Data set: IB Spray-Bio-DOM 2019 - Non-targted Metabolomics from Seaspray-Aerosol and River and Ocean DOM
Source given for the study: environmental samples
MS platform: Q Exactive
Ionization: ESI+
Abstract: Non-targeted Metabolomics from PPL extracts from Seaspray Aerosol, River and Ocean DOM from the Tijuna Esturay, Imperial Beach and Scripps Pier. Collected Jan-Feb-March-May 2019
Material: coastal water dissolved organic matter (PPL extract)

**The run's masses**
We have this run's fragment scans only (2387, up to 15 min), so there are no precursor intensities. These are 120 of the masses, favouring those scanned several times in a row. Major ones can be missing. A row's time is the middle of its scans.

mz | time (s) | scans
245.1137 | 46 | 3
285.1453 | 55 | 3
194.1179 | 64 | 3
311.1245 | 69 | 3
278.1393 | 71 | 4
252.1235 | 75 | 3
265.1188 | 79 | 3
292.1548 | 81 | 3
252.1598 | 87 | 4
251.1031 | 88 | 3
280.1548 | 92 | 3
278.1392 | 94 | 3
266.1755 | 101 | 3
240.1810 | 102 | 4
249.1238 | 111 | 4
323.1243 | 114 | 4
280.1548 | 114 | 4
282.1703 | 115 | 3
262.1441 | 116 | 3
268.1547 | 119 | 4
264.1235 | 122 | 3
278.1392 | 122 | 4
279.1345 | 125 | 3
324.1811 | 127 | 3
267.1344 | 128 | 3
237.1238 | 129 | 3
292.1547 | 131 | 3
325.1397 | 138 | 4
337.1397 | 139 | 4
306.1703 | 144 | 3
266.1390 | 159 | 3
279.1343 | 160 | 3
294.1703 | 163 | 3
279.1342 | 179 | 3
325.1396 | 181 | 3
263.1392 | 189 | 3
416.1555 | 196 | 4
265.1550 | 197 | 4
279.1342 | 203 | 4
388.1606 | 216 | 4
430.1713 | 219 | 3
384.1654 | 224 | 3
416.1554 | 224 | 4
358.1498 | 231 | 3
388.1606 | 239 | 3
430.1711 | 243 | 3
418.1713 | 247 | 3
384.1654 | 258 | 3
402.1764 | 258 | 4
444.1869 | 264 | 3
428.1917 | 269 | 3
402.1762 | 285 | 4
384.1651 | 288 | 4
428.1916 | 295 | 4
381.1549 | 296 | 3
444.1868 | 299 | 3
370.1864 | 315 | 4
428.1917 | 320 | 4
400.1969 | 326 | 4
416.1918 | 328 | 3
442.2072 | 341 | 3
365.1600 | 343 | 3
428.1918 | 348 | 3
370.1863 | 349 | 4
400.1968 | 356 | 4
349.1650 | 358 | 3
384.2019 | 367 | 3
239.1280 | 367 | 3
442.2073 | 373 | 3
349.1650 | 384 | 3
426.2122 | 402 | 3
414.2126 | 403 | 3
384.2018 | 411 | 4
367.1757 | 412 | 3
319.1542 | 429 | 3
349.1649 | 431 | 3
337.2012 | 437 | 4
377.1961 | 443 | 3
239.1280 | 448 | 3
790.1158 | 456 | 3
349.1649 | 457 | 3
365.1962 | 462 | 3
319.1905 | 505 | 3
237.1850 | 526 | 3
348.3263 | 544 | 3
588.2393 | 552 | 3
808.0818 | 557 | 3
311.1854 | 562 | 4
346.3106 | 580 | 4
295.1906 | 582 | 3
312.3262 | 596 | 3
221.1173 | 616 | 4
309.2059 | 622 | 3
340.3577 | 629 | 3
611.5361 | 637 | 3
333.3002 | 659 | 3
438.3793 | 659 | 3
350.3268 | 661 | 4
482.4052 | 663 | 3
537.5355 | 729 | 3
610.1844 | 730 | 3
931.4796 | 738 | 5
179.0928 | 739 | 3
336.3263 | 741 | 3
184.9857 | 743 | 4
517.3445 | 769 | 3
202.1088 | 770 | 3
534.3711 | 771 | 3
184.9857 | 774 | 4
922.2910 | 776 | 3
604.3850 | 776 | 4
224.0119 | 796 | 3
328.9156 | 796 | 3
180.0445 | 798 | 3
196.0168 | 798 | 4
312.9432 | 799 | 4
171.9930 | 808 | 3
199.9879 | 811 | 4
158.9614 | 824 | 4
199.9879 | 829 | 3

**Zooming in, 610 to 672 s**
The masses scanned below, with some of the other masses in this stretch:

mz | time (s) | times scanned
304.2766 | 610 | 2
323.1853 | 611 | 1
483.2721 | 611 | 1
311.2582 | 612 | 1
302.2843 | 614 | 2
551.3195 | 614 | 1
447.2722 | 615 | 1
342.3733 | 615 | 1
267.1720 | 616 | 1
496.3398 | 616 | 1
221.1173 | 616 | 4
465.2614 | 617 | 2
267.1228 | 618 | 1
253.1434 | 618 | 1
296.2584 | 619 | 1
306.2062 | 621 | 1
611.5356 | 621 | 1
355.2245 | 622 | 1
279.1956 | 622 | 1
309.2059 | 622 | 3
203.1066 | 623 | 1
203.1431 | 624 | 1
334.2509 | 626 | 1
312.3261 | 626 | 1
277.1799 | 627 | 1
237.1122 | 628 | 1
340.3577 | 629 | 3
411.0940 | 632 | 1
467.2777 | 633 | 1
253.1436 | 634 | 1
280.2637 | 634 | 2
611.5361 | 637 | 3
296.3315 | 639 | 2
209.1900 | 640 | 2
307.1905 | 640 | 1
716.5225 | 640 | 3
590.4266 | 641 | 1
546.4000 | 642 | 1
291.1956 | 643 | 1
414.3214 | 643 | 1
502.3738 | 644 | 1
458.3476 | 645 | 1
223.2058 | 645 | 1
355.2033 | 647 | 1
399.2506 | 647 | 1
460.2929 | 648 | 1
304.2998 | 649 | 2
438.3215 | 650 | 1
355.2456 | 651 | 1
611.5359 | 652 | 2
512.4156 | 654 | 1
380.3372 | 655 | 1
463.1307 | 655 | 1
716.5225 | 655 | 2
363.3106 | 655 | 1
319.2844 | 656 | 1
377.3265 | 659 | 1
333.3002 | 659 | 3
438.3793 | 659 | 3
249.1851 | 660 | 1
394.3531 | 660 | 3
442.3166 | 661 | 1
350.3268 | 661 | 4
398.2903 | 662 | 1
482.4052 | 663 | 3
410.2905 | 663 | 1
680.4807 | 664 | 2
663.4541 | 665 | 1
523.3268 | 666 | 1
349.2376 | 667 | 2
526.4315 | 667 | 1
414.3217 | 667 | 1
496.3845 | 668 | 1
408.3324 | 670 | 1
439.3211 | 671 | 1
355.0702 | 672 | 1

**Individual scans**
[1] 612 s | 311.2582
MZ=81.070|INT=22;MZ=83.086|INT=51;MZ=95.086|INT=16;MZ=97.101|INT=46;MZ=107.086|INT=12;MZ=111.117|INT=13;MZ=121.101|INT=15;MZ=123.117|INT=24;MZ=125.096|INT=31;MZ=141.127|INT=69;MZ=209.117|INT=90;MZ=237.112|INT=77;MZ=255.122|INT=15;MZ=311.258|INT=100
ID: Ion formula C19H35O3+; adduct and structure open. Estimated probability 0.99.
Fragment ions:
  m/z 311.258 C19H35O3+ (precursor)
  m/z 141.127 C9H17O+
  m/z 125.096 C8H13O+
  m/z 123.117 C9H15+
  m/z 121.101 C9H13+
  m/z 111.117 C8H15+
  m/z 107.086 C8H11+
  m/z 97.101 C7H13+
  m/z 95.086 C7H11+
  m/z 83.086 C6H11+
  m/z 81.070 C6H9+

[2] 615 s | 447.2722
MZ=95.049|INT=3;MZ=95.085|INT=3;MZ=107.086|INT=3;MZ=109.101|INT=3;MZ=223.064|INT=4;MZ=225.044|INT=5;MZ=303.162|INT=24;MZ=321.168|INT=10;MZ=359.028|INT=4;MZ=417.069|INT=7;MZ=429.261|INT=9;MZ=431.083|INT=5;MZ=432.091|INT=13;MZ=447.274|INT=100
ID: Ion formula C24H40NaO6+; adduct and structure open. A better scan would help confirm this.

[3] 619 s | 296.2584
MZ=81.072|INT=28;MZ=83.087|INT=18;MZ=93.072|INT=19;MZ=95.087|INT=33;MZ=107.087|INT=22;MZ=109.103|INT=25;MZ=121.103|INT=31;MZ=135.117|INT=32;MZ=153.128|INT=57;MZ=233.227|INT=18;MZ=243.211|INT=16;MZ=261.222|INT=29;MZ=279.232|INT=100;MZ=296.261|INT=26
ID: Ion formula C18H34NO2+; adduct and structure open. A better scan would help confirm this. Estimated probability 0.98.
Fragment ions:
  m/z 296.261 C18H34NO2+ (precursor)
  m/z 279.232 C18H31O2+
  m/z 261.222 C18H29O+
  m/z 243.211 C18H27+
  m/z 233.227 C17H29+
  m/z 153.128 C10H17O+
  m/z 135.117 C10H15+

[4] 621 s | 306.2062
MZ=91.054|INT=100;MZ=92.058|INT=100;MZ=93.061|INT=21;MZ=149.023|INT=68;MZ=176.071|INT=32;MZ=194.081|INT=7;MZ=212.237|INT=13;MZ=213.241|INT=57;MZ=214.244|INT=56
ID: Tentative composition C18H28NO3+.

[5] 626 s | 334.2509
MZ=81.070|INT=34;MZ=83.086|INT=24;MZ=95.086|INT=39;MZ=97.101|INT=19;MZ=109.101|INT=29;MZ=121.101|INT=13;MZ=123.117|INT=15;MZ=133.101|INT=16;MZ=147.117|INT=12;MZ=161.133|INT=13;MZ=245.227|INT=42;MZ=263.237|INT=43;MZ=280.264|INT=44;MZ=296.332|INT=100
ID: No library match. No formula scored well. By mass alone: 161.133 C12H17+, 147.117 C11H15+, 133.101 C10H13+, 123.117 C9H15+, 121.101 C9H13+, 109.101 C8H13+, 97.101 C7H13+, 95.086 C7H11+, 83.086 C6H11+, 81.070 C6H9+.

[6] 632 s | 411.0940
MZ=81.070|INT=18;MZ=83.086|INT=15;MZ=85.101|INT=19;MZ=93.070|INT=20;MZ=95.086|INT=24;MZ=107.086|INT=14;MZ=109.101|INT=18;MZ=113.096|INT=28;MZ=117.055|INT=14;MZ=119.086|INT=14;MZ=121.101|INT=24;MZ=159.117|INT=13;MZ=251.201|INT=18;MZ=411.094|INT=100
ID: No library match. No formula scored well. By mass alone: 159.117 C12H15+, 121.101 C9H13+, 119.086 C9H11+, 117.055 C5H9O3+, 113.096 C7H13O+, 109.101 C8H13+, 107.086 C8H11+, 95.086 C7H11+, 93.070 C7H9+, 85.101 C6H13+, 83.086 C6H11+, 81.070 C6H9+.

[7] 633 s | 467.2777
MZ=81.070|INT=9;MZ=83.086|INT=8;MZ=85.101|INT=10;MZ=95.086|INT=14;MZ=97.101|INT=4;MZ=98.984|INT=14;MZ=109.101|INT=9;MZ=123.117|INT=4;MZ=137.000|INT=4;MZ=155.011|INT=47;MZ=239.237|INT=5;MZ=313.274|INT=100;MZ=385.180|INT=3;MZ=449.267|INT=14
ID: Tentative composition C22H44O8P+. Estimated probability 0.68.
Fragment ions:
  m/z 449.267 C22H42O7P+
  m/z 313.274 C19H37O3+
  m/z 239.237 C16H31O+
  m/z 155.011 C3H8O5P+
  m/z 137.000 C3H6O4P+
  m/z 123.117 C9H15+
  m/z 109.101 C8H13+
  m/z 98.984 H4O4P+
  m/z 97.101 C7H13+
  m/z 95.086 C7H11+
  m/z 85.101 C6H13+
  m/z 83.086 C6H11+
  m/z 81.070 C6H9+

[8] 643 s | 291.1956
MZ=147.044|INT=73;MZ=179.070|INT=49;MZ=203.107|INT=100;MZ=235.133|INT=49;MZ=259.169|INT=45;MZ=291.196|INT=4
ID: Ion formula C18H27O3+; adduct and structure open. Estimated probability 1.00.
Fragment ions:
  m/z 291.196 C18H27O3+ (precursor)
  m/z 259.169 C17H23O2+
  m/z 235.133 C14H19O3+
  m/z 203.107 C13H15O2+
  m/z 179.070 C10H11O3+
  m/z 147.044 C9H7O2+

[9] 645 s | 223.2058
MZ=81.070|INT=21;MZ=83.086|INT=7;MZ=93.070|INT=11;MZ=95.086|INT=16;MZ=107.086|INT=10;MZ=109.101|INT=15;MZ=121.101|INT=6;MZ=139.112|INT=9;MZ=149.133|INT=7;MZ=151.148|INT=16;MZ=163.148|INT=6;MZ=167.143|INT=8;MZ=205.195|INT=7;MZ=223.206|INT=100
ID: Ion C15H27O+, likely [M+H]+ of C15H26O; structure open. Estimated probability 0.71.
Fragment ions:
  m/z 223.206 C15H27O+ (precursor)
  m/z 205.195 C15H25+
  m/z 167.143 C11H19O+
  m/z 163.148 C12H19+
  m/z 151.148 C11H19+
  m/z 149.133 C11H17+
  m/z 139.112 C9H15O+
  m/z 121.101 C9H13+
  m/z 109.101 C8H13+
  m/z 107.086 C8H11+
  m/z 95.086 C7H11+
  m/z 93.070 C7H9+
  m/z 83.086 C6H11+
  m/z 81.070 C6H9+

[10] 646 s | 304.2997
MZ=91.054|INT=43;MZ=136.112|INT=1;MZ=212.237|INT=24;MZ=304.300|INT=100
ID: Ion formula C21H38N+; adduct and structure open. Estimated probability 1.00.
Fragment ions:
  m/z 304.300 C21H38N+ (precursor)
  m/z 212.237 C14H30N+
  m/z 91.054 C7H7+

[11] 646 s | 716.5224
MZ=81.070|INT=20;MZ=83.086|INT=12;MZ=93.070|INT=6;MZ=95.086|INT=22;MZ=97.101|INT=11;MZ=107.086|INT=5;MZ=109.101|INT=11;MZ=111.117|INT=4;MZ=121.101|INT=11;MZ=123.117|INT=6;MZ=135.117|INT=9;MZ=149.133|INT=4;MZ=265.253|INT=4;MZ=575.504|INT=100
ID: phosphatidylethanolamine; PE 34:2; C39H74NO8P; [M+H]+. Only the total of carbons and double bonds is known.
Fragment ions:
  m/z 575.504 C37H67O4+
  m/z 265.253 C18H33O+
  m/z 149.133 C11H17+
  m/z 135.117 C10H15+
  m/z 123.117 C9H15+
  m/z 121.101 C9H13+
  m/z 111.117 C8H15+
  m/z 109.101 C8H13+
  m/z 107.086 C8H11+
  m/z 97.101 C7H13+
  m/z 95.086 C7H11+
  m/z 93.070 C7H9+
  m/z 83.086 C6H11+
  m/z 81.070 C6H9+

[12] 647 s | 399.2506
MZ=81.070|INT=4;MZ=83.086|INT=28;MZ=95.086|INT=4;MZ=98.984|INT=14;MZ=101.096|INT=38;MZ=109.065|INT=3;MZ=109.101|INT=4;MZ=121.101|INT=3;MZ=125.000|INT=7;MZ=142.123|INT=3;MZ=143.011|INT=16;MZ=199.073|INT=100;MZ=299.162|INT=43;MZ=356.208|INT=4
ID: Formula C18H39O7P, ion [M+H]+. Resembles Tri(butoxyethyl)phosphate (CCCCOCCOP(=O)(OCCOCCCC)OCCOCCCC) but not peak for peak; possibly an isomer.
Fragment ions:
  m/z 299.162 C12H28O6P+
  m/z 199.073 C6H16O5P+
  m/z 143.011 C2H8O5P+
  m/z 125.000 C2H6O4P+
  m/z 101.096 C6H13O+
  m/z 98.984 H4O4P+
  m/z 83.086 C6H11+

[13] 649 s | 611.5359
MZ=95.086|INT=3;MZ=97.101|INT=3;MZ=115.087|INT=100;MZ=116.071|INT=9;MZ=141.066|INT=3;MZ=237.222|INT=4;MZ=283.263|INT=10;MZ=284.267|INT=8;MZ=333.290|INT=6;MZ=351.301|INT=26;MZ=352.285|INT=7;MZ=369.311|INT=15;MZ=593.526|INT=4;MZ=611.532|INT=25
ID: Ion C36H71N2O5+, likely [M+H]+ of C36H70N2O5; structure open. Estimated probability 0.97. Likely class: Carboxylic acids and derivatives.
Fragment ions:
  m/z 611.532 C36H71N2O5+ (precursor)
  m/z 369.311 C21H41N2O3+
  m/z 352.285 C21H38NO3+
  m/z 351.301 C21H39N2O2+
  m/z 333.290 C21H37N2O+
  m/z 283.263 C18H35O2+
  m/z 116.071 C5H10NO2+
  m/z 115.087 C5H11N2O+
Candidates for C36H70N2O5 [M+H]+, with the chance of each:
  CCCCCCCCCCCCCC(CC(=O)NC(CCCN)C(=O)O)OC(=O)CCCCCCCCCCCC(C)C (in silico) 0.08
  CCCCCCCCCCCCCCC(=O)OC(CCCCCCCCCCCCC)CC(=O)NC(CCCN)C(=O)O (in silico) 0.03
  CC(C)CCCCCCCCCCCC(=O)OC(CCCCCCCCCCC(C)C)CC(=O)NC(CCCN)C(=O)O (in silico) 0.03
  not listed 0.86

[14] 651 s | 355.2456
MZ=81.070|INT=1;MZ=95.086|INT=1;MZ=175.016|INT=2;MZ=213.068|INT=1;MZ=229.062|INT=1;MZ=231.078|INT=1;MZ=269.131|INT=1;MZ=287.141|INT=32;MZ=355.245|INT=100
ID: Ion formula C18H36NaO5+; adduct and structure open. Another ion of the same compound would help confirm this.

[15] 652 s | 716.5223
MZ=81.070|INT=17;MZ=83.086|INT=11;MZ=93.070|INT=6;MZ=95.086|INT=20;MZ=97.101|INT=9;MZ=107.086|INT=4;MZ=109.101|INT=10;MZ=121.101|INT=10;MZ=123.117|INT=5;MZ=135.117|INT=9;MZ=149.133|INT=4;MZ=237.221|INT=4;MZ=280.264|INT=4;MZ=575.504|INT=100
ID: phosphatidylethanolamine; PE 34:2; C39H74NO8P; [M+H]+.
Fragment ions:
  m/z 575.504 C37H67O4+
  m/z 280.264 C18H34NO+
  m/z 135.117 C10H15+
  m/z 123.117 C9H15+
  m/z 121.101 C9H13+
  m/z 109.101 C8H13+
  m/z 107.086 C8H11+
  m/z 97.101 C7H13+
  m/z 95.086 C7H11+
  m/z 93.070 C7H9+
  m/z 83.086 C6H11+
  m/z 81.070 C6H9+

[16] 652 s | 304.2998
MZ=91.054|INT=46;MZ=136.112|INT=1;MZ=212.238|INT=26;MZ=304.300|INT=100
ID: Ion formula C21H38N+; adduct and structure open. Estimated probability 1.00.
Fragment ions:
  m/z 304.300 C21H38N+ (precursor)
  m/z 212.238 C14H30N+
  m/z 91.054 C7H7+

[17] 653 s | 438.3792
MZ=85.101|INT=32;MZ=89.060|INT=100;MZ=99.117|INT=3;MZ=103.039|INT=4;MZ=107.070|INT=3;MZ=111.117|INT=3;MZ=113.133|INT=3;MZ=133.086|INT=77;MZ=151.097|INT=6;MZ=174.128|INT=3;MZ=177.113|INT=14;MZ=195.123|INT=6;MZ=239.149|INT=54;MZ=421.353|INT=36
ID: Ion C23H52NO6+, likely [M+NH4]+ of C23H48O6; structure open. Estimated probability 0.98. Likely class: Organooxygen compounds.
Fragment ions:
  m/z 421.353 C23H49O6+
  m/z 239.149 C10H23O6+
  m/z 195.123 C8H19O5+
  m/z 151.097 C6H15O4+
  m/z 103.039 C4H7O3+
  m/z 85.101 C6H13+

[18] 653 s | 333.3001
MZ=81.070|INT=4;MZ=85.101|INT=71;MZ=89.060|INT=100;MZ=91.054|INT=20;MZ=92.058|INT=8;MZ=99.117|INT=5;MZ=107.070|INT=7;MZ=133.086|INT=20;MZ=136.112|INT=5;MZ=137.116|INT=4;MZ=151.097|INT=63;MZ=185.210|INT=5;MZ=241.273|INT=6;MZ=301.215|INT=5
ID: Ion formula C19H41O4+; adduct and structure open. Estimated probability 1.00.
Fragment ions:
  m/z 151.097 C6H15O4+
  m/z 107.070 C4H11O3+
  m/z 99.117 C7H15+
  m/z 91.054 C7H7+
  m/z 85.101 C6H13+
  m/z 81.070 C6H9+

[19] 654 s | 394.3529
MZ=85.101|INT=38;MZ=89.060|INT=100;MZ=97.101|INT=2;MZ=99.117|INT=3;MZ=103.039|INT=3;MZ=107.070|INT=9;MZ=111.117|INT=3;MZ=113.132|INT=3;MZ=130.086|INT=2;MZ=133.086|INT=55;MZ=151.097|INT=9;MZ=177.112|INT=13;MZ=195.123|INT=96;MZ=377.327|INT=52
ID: Ion C21H48NO5+, likely [M+NH4]+ of C21H44O5; structure open. Estimated probability 0.99.
Fragment ions:
  m/z 377.327 C21H45O5+
  m/z 195.123 C8H19O5+
  m/z 151.097 C6H15O4+
  m/z 107.070 C4H11O3+
  m/z 85.101 C6H13+
Candidates for C21H44O5 [M+NH4]+, with the chance of each:
  2-[2-[2-(2-tridecoxyethoxy)ethoxy]ethoxy]ethanol, CCCCCCCCCCCCCOCCOCCOCCOCCO 0.39
  2-[2-[2-[2-(11-methyldodecoxy)ethoxy]ethoxy]ethoxy]ethanol, CC(C)CCCCCCCCCCOCCOCCOCCOCCO 0.11
  CCCCCCCCCC(C)CCOCCOCCOCCOCCO (in silico) 0.03
  not listed 0.47

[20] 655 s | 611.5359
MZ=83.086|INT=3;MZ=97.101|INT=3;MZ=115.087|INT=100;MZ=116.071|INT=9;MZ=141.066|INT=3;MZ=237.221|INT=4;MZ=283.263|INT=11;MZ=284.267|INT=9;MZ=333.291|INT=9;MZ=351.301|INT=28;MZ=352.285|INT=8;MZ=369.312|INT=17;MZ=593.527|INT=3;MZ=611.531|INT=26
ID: Ion C36H71N2O5+, likely [M+H]+ of C36H70N2O5; structure open. Estimated probability 0.97. Likely class: Carboxylic acids and derivatives.
Fragment ions:
  m/z 611.531 C36H71N2O5+ (precursor)
  m/z 369.312 C21H41N2O3+
  m/z 352.285 C21H38NO3+
  m/z 351.301 C21H39N2O2+
  m/z 333.291 C21H37N2O+
  m/z 283.263 C18H35O2+
  m/z 116.071 C5H10NO2+
  m/z 115.087 C5H11N2O+
Candidates for C36H70N2O5 [M+H]+, with the chance of each:
  CCCCCCCCCCCCCC(CC(=O)NC(CCCN)C(=O)O)OC(=O)CCCCCCCCCCCC(C)C (in silico) 0.08
  CCCCCCCCCCCCCCC(=O)OC(CCCCCCCCCCCCC)CC(=O)NC(CCCN)C(=O)O (in silico) 0.03
  CC(C)CCCCCCCCCCCC(=O)OC(CCCCCCCCCCC(C)C)CC(=O)NC(CCCN)C(=O)O (in silico) 0.03
  not listed 0.86

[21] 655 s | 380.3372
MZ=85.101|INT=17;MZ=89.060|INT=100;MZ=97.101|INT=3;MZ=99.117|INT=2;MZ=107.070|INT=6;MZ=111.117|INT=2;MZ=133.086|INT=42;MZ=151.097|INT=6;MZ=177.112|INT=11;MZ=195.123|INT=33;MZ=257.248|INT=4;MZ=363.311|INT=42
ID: Likely 3,6,9,12-Tetraoxatetracosan-1-ol, CCCCCCCCCCCCOCCOCCOCCOCCO or a close isomer (C20H42O5, [M+NH4]+). Estimated probability 0.83.
Fragment ions:
  m/z 363.311 C20H43O5+
  m/z 195.123 C8H19O5+
  m/z 151.097 C6H15O4+
  m/z 107.070 C4H11O3+
  m/z 85.101 C6H13+

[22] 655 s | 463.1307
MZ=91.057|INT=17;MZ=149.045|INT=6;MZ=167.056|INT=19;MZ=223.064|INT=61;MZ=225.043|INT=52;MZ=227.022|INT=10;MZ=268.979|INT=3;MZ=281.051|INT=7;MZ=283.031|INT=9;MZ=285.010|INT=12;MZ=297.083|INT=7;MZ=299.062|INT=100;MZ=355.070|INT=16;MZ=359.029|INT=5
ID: Likely siloxane background ion. Estimated probability 0.92.

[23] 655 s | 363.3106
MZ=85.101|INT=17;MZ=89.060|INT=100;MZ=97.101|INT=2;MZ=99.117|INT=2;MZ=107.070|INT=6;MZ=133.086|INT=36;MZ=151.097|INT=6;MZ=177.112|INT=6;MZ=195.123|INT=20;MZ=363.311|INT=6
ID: Appears at about the same time as scan 21, and together they fit one molecule, C20H42O5, as [M+NH4]+ there and [M+H]+ here. That would make the ion C20H43O5+.
Fragment ions:
  m/z 363.311 C20H43O5+ (precursor)
  m/z 195.123 C8H19O5+
  m/z 151.097 C6H15O4+
  m/z 107.070 C4H11O3+
  m/z 85.101 C6H13+

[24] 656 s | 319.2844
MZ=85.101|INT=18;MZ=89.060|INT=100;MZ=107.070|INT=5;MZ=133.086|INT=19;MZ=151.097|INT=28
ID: Putatively Triethylene Glycol Monododecyl Ether (C18H38O4, [M+H]+): CCCCCCCCCCCCOCCOCCOCCO The spectrum does not place double bonds or branches.
Fragment ions:
  m/z 151.097 C6H15O4+
  m/z 107.070 C4H11O3+
  m/z 85.101 C6H13+

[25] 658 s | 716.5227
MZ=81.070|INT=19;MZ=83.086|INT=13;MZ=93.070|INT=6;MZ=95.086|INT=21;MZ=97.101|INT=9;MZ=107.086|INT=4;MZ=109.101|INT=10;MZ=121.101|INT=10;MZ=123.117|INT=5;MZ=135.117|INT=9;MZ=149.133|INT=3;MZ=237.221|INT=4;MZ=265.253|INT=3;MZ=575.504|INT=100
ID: PE 34:2, C39H74NO8P, [M+H]+; phosphatidylethanolamine by its class-specific fragments. Sum composition; the individual chains are not resolved.
Fragment ions:
  m/z 575.504 C37H67O4+
  m/z 135.117 C10H15+
  m/z 123.117 C9H15+
  m/z 121.101 C9H13+
  m/z 109.101 C8H13+
  m/z 107.086 C8H11+
  m/z 97.101 C7H13+
  m/z 95.086 C7H11+
  m/z 93.070 C7H9+
  m/z 83.086 C6H11+
  m/z 81.070 C6H9+

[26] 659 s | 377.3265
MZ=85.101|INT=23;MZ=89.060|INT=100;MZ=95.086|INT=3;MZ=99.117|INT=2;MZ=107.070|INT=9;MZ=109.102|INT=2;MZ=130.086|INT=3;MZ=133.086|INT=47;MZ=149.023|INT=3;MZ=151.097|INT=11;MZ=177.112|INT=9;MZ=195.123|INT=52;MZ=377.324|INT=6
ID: Appears at about the same time as scan 19, and together they fit one molecule, C21H44O5, as [M+NH4]+ there and [M+H]+ here. That would make the ion C21H45O5+.
Fragment ions:
  m/z 377.324 C21H45O5+ (precursor)
  m/z 195.123 C8H19O5+
  m/z 151.097 C6H15O4+
  m/z 107.070 C4H11O3+
  m/z 85.101 C6H13+

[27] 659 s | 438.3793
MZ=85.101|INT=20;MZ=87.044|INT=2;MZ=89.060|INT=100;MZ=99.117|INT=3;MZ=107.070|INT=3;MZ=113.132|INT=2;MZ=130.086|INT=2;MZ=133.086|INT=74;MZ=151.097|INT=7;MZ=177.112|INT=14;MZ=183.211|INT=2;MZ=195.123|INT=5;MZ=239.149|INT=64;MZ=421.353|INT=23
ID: Ion C23H52NO6+, likely [M+NH4]+ of C23H48O6; structure open. Estimated probability 0.99. Likely class: Organooxygen compounds.
Fragment ions:
  m/z 421.353 C23H49O6+
  m/z 239.149 C10H23O6+
  m/z 195.123 C8H19O5+
  m/z 151.097 C6H15O4+
  m/z 85.101 C6H13+

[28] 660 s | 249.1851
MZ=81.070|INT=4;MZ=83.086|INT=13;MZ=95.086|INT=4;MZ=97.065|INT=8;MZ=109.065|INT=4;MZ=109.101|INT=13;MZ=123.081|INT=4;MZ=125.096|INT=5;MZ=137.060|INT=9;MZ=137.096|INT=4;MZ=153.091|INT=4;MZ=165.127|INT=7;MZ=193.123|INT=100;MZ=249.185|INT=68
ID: Ion formula C16H25O2+; adduct and structure open. Estimated probability 1.00.
Fragment ions:
  m/z 249.185 C16H25O2+ (precursor)
  m/z 193.123 C12H17O2+
  m/z 165.127 C11H17O+
  m/z 137.060 C8H9O2+
  m/z 125.096 C8H13O+
  m/z 123.081 C8H11O+
  m/z 109.101 C8H13+
  m/z 109.065 C7H9O+
  m/z 97.065 C6H9O+
  m/z 83.086 C6H11+

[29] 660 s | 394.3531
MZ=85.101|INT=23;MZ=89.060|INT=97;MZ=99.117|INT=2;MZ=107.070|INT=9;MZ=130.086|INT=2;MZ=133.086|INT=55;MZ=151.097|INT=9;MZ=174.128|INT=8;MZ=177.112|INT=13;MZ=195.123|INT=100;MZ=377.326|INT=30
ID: Ion C21H48NO5+, likely [M+NH4]+ of C21H44O5; structure open. Estimated probability 0.96. Likely class: Organooxygen compounds.
Fragment ions:
  m/z 377.326 C21H45O5+
  m/z 195.123 C8H19O5+
  m/z 151.097 C6H15O4+
  m/z 107.070 C4H11O3+
  m/z 85.101 C6H13+
Candidates for C21H44O5 [M+NH4]+, with the chance of each:
  2-[2-[2-(2-tridecoxyethoxy)ethoxy]ethoxy]ethanol, CCCCCCCCCCCCCOCCOCCOCCOCCO 0.13
  2-[2-[2-(2-tridecan-7-yloxyethoxy)ethoxy]ethoxy]ethanol, CCCCCCC(CCCCCC)OCCOCCOCCOCCO 0.06
  CCCCCCCCCCCC(C)OCCOCCOCCOCCO (in silico) 0.04
  not listed 0.77

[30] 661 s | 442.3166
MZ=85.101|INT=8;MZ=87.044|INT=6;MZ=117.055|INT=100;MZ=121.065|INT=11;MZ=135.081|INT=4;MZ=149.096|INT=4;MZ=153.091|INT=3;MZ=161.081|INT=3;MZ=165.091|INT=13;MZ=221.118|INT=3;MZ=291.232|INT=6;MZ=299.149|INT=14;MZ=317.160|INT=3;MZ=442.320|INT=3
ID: Ion C24H44NO6+, likely [M+NH4]+ of C24H40O6; structure open. Estimated probability 0.98.
Fragment ions:
  m/z 442.320 C24H44NO6+ (precursor)
  m/z 299.149 C15H23O6+
  m/z 291.232 C19H31O2+
  m/z 165.091 C10H13O2+
  m/z 135.081 C9H11O+
  m/z 121.065 C8H9O+
  m/z 117.055 C5H9O3+
  m/z 87.044 C4H7O2+
  m/z 85.101 C6H13+
Candidates for C24H40O6 [M+NH4]+, with the chance of each:
  CCCCCCCCCc1ccc(OCCOCCOCCOCC(=O)OC)cc1 0.43
  CCCCCCC(C)(C)c1ccc(OCCOCCOCCOCC(=O)OC)cc1 (in silico) 0.04
  not listed 0.53

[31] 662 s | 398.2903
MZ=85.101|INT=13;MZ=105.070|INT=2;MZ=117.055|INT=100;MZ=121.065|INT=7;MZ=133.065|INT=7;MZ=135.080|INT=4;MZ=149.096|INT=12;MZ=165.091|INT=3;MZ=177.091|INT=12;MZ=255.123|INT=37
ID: Ion formula C22H40NO5+; adduct and structure open. Estimated probability 1.00. Likely class: Phenol ethers.
Fragment ions:
  m/z 255.123 C13H19O5+
  m/z 177.091 C11H13O2+
  m/z 149.096 C10H13O+
  m/z 133.065 C9H9O+
  m/z 121.065 C8H9O+
  m/z 117.055 C5H9O3+
  m/z 85.101 C6H13+

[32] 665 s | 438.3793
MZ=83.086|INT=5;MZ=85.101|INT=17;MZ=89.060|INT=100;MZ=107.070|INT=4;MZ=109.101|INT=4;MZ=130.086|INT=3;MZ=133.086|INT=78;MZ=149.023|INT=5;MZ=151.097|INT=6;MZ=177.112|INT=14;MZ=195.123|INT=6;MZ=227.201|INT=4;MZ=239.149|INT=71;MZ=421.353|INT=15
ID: Ion C23H52NO6+, likely [M+NH4]+ of C23H48O6; structure open. Estimated probability 0.97. Likely class: Organooxygen compounds.
Fragment ions:
  m/z 421.353 C23H49O6+
  m/z 239.149 C10H23O6+
  m/z 227.201 C14H27O2+
  m/z 195.123 C8H19O5+
  m/z 151.097 C6H15O4+
  m/z 85.101 C6H13+
  m/z 83.086 C6H11+

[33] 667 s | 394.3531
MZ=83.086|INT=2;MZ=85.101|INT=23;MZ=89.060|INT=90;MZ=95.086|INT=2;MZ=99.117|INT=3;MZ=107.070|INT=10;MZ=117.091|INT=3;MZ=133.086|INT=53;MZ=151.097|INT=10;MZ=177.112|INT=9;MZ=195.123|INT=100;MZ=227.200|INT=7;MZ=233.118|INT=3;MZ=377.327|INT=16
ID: Ion C21H48NO5+, likely [M+NH4]+ of C21H44O5; structure open. Estimated probability 0.96. Likely class: Organooxygen compounds.
Fragment ions:
  m/z 377.327 C21H45O5+
  m/z 195.123 C8H19O5+
  m/z 151.097 C6H15O4+
  m/z 107.070 C4H11O3+
  m/z 85.101 C6H13+
Candidates for C21H44O5 [M+NH4]+, with the chance of each:
  2-[2-[2-(2-tridecoxyethoxy)ethoxy]ethoxy]ethanol, CCCCCCCCCCCCCOCCOCCOCCOCCO 0.13
  2-[2-[2-(2-tridecan-7-yloxyethoxy)ethoxy]ethoxy]ethanol, CCCCCCC(CCCCCC)OCCOCCOCCOCCO 0.06
  CCCCCCCCCCCC(C)OCCOCCOCCOCCO (in silico) 0.04
  not listed 0.77

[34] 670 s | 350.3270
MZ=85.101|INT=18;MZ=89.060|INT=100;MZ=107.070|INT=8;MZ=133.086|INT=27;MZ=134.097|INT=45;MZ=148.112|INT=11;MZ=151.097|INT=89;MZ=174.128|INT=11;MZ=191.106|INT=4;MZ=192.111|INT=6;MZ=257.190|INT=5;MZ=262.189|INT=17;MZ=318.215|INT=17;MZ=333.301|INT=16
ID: Ion C19H44NO4+, likely [M+NH4]+ of C19H40O4; structure open. Estimated probability 0.92. Likely class: Organooxygen compounds.
Fragment ions:
  m/z 333.301 C19H41O4+
  m/z 151.097 C6H15O4+
  m/z 107.070 C4H11O3+
  m/z 85.101 C6H13+
Candidates for C19H40O4 [M+NH4]+, with the chance of each:
  2-[2-(2-tridecoxyethoxy)ethoxy]ethanol, CCCCCCCCCCCCCOCCOCCOCCO 0.51
  not listed 0.49

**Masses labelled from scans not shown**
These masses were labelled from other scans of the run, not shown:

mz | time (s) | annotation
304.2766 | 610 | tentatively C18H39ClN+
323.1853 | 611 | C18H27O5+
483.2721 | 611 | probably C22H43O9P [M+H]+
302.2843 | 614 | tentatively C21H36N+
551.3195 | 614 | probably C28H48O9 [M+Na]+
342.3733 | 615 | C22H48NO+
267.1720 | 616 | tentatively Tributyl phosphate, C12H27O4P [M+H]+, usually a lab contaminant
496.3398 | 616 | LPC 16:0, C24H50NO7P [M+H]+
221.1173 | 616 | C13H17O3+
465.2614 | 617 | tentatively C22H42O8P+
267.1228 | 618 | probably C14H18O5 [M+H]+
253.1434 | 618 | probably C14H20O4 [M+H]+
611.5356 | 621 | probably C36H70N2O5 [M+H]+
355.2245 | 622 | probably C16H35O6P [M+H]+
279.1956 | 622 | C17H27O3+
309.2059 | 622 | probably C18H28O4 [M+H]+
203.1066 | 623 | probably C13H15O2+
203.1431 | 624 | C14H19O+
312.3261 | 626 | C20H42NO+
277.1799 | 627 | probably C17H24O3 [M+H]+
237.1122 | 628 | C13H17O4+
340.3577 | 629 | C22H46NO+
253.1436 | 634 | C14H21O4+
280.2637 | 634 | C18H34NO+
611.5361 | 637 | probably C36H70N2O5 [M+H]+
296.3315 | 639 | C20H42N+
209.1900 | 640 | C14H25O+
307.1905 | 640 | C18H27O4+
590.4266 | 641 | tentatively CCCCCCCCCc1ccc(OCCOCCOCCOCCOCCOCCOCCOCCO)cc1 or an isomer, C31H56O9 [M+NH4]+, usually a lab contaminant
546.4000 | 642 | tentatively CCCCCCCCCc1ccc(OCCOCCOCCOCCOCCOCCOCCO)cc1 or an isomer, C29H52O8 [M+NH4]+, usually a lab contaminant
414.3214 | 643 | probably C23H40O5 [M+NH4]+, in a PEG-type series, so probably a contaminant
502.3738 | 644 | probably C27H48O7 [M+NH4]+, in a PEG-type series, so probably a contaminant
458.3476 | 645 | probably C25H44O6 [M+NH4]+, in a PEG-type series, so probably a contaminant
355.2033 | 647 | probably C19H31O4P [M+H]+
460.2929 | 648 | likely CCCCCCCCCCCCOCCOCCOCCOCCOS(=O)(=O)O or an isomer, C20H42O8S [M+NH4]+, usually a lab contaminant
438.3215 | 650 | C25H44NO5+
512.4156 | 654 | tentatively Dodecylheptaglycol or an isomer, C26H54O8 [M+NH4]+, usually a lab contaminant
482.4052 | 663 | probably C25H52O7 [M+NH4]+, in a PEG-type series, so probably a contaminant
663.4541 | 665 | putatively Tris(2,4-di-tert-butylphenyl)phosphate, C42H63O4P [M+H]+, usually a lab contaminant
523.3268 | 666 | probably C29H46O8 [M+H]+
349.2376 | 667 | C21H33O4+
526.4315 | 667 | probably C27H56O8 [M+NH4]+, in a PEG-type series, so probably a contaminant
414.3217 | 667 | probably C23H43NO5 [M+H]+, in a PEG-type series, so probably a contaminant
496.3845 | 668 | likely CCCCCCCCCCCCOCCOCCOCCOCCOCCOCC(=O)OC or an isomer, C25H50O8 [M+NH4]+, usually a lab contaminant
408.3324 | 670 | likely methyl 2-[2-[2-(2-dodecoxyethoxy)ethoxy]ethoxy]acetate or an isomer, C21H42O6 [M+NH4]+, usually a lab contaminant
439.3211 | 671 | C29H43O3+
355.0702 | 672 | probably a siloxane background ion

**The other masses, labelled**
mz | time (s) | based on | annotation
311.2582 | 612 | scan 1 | C19H35O3+
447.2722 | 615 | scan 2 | probably C24H40NaO6+
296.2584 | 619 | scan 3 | probably C18H34NO2+
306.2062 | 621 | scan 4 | tentatively C18H28NO3+
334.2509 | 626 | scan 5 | unknown
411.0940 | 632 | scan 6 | unknown
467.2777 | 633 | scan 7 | tentatively C22H44O8P+
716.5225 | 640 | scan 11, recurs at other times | PE 34:2, C39H74NO8P [M+H]+ (perhaps background, or a peak's tail)
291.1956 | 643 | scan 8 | C18H27O3+
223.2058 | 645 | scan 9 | probably C15H26O [M+H]+
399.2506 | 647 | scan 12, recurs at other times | tentatively Tri(butoxyethyl)phosphate or an isomer, C18H39O7P [M+H]+, usually a lab contaminant (perhaps background, or a peak's tail)
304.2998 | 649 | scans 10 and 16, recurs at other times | C21H38N+ (perhaps background, or a peak's tail)
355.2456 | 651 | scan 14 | probably C18H36NaO5+
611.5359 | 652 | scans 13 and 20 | probably C36H70N2O5 [M+H]+
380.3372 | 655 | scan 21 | likely 3,6,9,12-Tetraoxatetracosan-1-ol or an isomer, C20H42O5 [M+NH4]+, usually a lab contaminant
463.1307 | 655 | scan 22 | probably a siloxane background ion
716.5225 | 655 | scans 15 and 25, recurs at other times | PE 34:2, C39H74NO8P [M+H]+ (perhaps background, or a peak's tail)
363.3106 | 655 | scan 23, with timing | probably [M+H]+ of the molecule that gives 380.3372 (likely 3,6,9,12-Tetraoxatetracosan-1-ol or an isomer), usually a lab contaminant
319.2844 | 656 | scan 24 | putatively Triethylene Glycol Monododecyl Ether or an isomer, C18H38O4 [M+H]+, usually a lab contaminant
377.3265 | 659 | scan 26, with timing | probably [M+H]+ of the molecule that gives 394.3531 (C21H44O5), in a PEG-type series, so probably a contaminant
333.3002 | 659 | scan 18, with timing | probably [M+H]+ of the molecule that gives 350.3268 (C19H40O4), in a PEG-type series, so probably a contaminant
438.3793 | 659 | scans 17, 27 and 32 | probably C23H48O6 [M+NH4]+, in a PEG-type series, so probably a contaminant
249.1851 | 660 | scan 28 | C16H25O2+
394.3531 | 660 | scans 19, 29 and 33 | probably C21H44O5 [M+NH4]+, in a PEG-type series, so probably a contaminant
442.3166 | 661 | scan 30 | probably C24H40O6 [M+NH4]+
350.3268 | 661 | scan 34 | probably C19H40O4 [M+NH4]+, in a PEG-type series, so probably a contaminant
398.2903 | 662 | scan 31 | C22H40NO5+
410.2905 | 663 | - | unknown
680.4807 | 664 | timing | probably [M+NH4]+ of the molecule that gives 663.4541 (putatively Tris(2,4-di-tert-butylphenyl)phosphate), usually a lab contaminant

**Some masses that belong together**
- At 655 s, 2 masses probably come from one molecule, likely 3,6,9,12-Tetraoxatetracosan-1-ol or an isomer (C20H42O5), usually a lab contaminant: 380.3372 [M+NH4]+ and 363.3106 [M+H]+.
- At 660 s, 2 masses probably come from one molecule, C21H44O5, in a PEG-type series, so probably a contaminant: 394.3531 [M+NH4]+ and 377.3265 [M+H]+.
- At 661 s, 2 masses probably come from one molecule, C19H40O4, in a PEG-type series, so probably a contaminant: 350.3268 [M+NH4]+ and 333.3002 [M+H]+.
- At 665 s, 2 masses probably come from one molecule, putatively Tris(2,4-di-tert-butylphenyl)phosphate (C42H63O4P), usually a lab contaminant: 663.4541 [M+H]+ and 680.4807 [M+NH4]+.